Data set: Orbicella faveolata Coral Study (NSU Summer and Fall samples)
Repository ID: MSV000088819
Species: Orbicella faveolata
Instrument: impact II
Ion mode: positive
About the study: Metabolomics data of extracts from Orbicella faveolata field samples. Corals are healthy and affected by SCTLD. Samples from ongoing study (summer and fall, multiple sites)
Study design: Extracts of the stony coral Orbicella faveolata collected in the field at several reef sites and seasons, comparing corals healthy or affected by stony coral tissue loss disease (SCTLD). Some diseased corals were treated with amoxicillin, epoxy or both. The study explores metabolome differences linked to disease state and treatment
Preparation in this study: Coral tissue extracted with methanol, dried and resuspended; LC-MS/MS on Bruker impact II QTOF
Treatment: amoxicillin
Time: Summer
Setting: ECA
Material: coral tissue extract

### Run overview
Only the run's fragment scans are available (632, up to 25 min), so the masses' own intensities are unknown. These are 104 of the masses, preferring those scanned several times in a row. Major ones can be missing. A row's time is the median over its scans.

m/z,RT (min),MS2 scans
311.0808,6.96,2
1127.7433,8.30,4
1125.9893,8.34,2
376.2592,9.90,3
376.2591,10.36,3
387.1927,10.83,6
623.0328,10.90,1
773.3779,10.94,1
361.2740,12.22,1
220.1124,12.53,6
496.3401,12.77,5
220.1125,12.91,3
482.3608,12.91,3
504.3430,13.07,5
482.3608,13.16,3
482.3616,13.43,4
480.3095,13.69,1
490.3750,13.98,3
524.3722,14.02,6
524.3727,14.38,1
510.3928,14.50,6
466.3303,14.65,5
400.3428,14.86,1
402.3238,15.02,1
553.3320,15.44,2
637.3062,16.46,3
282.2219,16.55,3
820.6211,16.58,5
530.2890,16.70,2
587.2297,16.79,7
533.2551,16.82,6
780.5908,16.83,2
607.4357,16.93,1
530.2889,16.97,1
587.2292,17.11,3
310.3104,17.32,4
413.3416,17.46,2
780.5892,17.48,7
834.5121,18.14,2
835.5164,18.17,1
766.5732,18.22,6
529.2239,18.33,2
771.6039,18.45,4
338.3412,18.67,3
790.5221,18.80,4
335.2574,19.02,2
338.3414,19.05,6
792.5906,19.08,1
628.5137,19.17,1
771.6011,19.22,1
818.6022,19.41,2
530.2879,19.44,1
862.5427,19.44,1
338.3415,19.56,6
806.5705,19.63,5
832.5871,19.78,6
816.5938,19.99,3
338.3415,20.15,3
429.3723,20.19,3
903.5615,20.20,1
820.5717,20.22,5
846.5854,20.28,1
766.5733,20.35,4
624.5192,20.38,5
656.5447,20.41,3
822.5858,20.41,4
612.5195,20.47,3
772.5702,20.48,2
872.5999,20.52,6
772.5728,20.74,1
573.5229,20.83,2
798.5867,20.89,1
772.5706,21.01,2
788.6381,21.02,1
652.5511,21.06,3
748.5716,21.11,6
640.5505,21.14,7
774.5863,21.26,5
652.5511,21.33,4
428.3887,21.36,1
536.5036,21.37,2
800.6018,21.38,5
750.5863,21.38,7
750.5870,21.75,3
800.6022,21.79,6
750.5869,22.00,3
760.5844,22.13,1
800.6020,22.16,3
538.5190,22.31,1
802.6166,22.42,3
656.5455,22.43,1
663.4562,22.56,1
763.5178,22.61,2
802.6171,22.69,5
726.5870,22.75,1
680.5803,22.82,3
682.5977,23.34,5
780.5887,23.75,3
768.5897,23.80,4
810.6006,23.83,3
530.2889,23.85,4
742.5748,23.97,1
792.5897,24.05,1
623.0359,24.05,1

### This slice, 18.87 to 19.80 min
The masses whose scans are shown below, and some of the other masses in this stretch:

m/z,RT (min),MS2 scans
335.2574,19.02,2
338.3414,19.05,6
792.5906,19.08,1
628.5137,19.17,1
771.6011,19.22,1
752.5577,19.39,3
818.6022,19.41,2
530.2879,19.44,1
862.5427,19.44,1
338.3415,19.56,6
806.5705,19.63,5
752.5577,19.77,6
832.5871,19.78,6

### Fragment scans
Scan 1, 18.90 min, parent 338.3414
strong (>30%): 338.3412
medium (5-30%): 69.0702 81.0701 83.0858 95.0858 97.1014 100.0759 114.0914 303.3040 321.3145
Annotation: Likely formula C22H43NO ([M+H]+, ion C22H44NO+). Estimated probability 0.95.
Peaks:
- 69.0702 C5H9+
- 81.0701 C6H9+
- 83.0858 C6H11+
- 95.0858 C7H11+
- 97.1014 C7H13+
- 100.0759 C5H10NO+
- 114.0914 C6H12NO+
- 303.3040 C22H39+
- 321.3145 C22H41O+
- 338.3412 C22H44NO+ precursor

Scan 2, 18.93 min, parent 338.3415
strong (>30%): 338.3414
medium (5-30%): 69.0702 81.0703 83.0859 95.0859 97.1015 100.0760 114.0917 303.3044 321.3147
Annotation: FA 22:1 amide, C22H43NO, [M+H]+ (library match).
Peaks:
- 69.0702 C5H9+
- 81.0703 C6H9+
- 83.0859 C6H11+
- 95.0859 C7H11+
- 97.1015 C7H13+
- 100.0760 C5H10NO+
- 114.0917 C6H12NO+
- 303.3044 C22H39+
- 321.3147 C22H41O+
- 338.3414 C22H44NO+ precursor

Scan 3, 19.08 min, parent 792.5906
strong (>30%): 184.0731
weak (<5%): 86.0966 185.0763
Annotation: Likely the lipid PC O-38:6 (C46H82NO7P, [M+H]+). Estimated probability 0.87.

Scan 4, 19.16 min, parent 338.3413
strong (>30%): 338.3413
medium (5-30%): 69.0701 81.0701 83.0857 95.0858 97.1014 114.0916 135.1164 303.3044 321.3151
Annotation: C22H43NO, [M+H]+: FA 22:1 amide or an isomer (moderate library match).
Peaks:
- 69.0701 C5H9+
- 81.0701 C6H9+
- 83.0857 C6H11+
- 95.0858 C7H11+
- 97.1014 C7H13+
- 114.0916 C6H12NO+
- 135.1164 C10H15+
- 303.3044 C22H39+
- 321.3151 C22H41O+
- 338.3413 C22H44NO+ precursor

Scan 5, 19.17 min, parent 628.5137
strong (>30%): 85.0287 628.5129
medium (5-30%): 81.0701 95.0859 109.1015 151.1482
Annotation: Candidate ion formulas, none certain: C36H70NO7+, score 0.65. Assuming C36H70NO7+: peaks explained: 151.1482 C11H19+, 109.1015 C8H13+, 95.0859 C7H11+, 85.0287 C4H5O2+, 81.0701 C6H9+. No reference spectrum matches.

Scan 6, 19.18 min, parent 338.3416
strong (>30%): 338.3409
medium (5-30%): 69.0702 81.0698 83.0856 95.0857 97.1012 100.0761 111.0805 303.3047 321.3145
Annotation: C22H43NO, [M+H]+: FA 22:1 amide or an isomer (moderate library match).
Peaks:
- 69.0702 C5H9+
- 81.0698 C6H9+
- 83.0856 C6H11+
- 95.0857 C7H11+
- 97.1012 C7H13+
- 100.0761 C5H10NO+
- 111.0805 C7H11O+
- 303.3047 C22H39+
- 321.3145 C22H41O+
- 338.3409 C22H44NO+ precursor

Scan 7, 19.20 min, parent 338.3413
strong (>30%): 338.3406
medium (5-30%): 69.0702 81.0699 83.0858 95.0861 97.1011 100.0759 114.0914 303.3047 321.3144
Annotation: Tentative: FA 22:1 amide (C22H43NO, [M+H]+).
Peaks:
- 69.0702 C5H9+
- 81.0699 C6H9+
- 83.0858 C6H11+
- 95.0861 C7H11+
- 97.1011 C7H13+
- 100.0759 C5H10NO+
- 114.0914 C6H12NO+
- 303.3047 C22H39+
- 321.3144 C22H41O+
- 338.3406 C22H44NO+ precursor

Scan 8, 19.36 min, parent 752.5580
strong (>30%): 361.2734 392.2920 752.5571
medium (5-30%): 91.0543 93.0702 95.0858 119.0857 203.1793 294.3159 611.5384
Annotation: Ion formula C43H79NO7P+; adduct and structure open. Estimated probability 1.00.
Peaks:
- 91.0543 C7H7+
- 93.0702 C7H9+
- 95.0858 C7H11+
- 119.0857 C9H11+
- 203.1793 C15H23+
- 294.3159 C20H40N+
- 361.2734 C23H37O3+
- 392.2920 C20H43NO4P+
- 611.5384 C41H71O3+
- 752.5571 C43H79NO7P+ precursor

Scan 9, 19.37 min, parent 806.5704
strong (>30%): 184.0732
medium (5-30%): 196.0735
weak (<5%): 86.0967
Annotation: Likely formula C46H80NO8P ([M+H]+, ion C46H81NO8P+). Estimated probability 0.92.
Peaks:
- 196.0735 C6H15NO4P+

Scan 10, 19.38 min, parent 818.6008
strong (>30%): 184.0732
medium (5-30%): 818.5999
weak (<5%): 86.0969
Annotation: Likely formula C48H84NO7P ([M+H]+, ion C48H85NO7P+). This scan alone may not settle the call. Estimated probability 0.71.
Peaks:
- 86.0969 C5H12N+
- 818.5999 C48H85NO7P+ precursor

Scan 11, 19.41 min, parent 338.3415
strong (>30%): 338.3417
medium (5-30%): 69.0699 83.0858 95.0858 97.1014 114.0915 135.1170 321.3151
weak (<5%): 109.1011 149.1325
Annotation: Tentative: FA 22:1 amide (C22H43NO, [M+H]+).
Peaks:
- 69.0699 C5H9+
- 83.0858 C6H11+
- 95.0858 C7H11+
- 97.1014 C7H13+
- 109.1011 C8H13+
- 114.0915 C6H12NO+
- 135.1170 C10H15+
- 149.1325 C11H17+
- 321.3151 C22H41O+
- 338.3417 C22H44NO+ precursor

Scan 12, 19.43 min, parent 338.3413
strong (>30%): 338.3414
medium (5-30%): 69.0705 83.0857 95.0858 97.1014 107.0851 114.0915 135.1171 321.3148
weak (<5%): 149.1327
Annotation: C22H43NO, [M+H]+: FA 22:1 amide or an isomer (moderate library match).
Peaks:
- 69.0705 C5H9+
- 83.0857 C6H11+
- 95.0858 C7H11+
- 97.1014 C7H13+
- 107.0851 C8H11+
- 114.0915 C6H12NO+
- 135.1171 C10H15+
- 149.1327 C11H17+
- 321.3148 C22H41O+
- 338.3414 C22H44NO+ precursor

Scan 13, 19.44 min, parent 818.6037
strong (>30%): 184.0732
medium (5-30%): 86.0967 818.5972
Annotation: Likely formula C48H84NO7P ([M+H]+, ion C48H85NO7P+). This scan alone may not settle the call. Estimated probability 0.77.
Peaks:
- 86.0967 C5H12N+

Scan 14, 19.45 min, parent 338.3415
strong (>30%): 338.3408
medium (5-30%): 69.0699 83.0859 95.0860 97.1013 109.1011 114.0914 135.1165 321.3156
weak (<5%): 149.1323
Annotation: [M+H]+ of C22H43NO. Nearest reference: FA 22:1 amide; the fit is partial.
Peaks:
- 69.0699 C5H9+
- 83.0859 C6H11+
- 95.0860 C7H11+
- 97.1013 C7H13+
- 109.1011 C8H13+
- 114.0914 C6H12NO+
- 135.1165 C10H15+
- 149.1323 C11H17+
- 321.3156 C22H41O+
- 338.3408 C22H44NO+ precursor

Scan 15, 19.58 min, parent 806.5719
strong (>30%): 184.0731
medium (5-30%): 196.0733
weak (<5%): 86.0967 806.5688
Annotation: [M+H]+ of PC 38:6, C46H80NO8P. Estimated probability 0.95.
Peaks:
- 196.0733 C6H15NO4P+
- 806.5688 C46H81NO8P+ precursor

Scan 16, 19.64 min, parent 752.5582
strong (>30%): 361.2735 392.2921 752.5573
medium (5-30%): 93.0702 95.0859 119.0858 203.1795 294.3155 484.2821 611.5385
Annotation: Ion formula C43H79NO7P+; adduct and structure open. Estimated probability 1.00.
Peaks:
- 93.0702 C7H9+
- 95.0859 C7H11+
- 119.0858 C9H11+
- 203.1795 C15H23+
- 294.3155 C20H40N+
- 361.2735 C23H37O3+
- 392.2921 C20H43NO4P+
- 484.2821 C25H43NO6P+
- 611.5385 C41H71O3+
- 752.5573 C43H79NO7P+ precursor

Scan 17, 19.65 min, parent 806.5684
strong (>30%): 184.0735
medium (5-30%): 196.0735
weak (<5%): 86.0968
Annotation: [M+H]+ of PC 38:6, C46H80NO8P. Estimated probability 0.94.
Peaks:
- 196.0735 C6H15NO4P+

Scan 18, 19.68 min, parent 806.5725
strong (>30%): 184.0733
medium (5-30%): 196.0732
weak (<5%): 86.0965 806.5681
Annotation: [M+H]+ of PC 38:6, C46H80NO8P. Estimated probability 0.95.
Peaks:
- 196.0732 C6H15NO4P+
- 806.5681 C46H81NO8P+ precursor

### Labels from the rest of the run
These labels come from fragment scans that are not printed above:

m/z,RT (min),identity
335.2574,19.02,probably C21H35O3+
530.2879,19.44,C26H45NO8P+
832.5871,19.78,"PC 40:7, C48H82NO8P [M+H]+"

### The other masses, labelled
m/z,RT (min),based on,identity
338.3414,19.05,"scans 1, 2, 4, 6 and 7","putatively FA 22:1 amide, C22H43NO [M+H]+, usually a lab contaminant"
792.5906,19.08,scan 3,"likely PC O-38:6, C46H82NO7P [M+H]+"
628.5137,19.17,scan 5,no label
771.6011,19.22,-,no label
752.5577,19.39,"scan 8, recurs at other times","C43H79NO7P+ (perhaps background, or a peak's tail)"
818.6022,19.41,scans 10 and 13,probably C48H84NO7P [M+H]+
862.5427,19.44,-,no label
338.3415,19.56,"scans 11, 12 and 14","tentatively FA 22:1 amide or an isomer, C22H43NO [M+H]+, usually a lab contaminant"
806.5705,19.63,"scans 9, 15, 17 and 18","PC 38:6, C46H80NO8P [M+H]+"
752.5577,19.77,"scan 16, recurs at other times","C43H79NO7P+ (perhaps background, or a peak's tail)"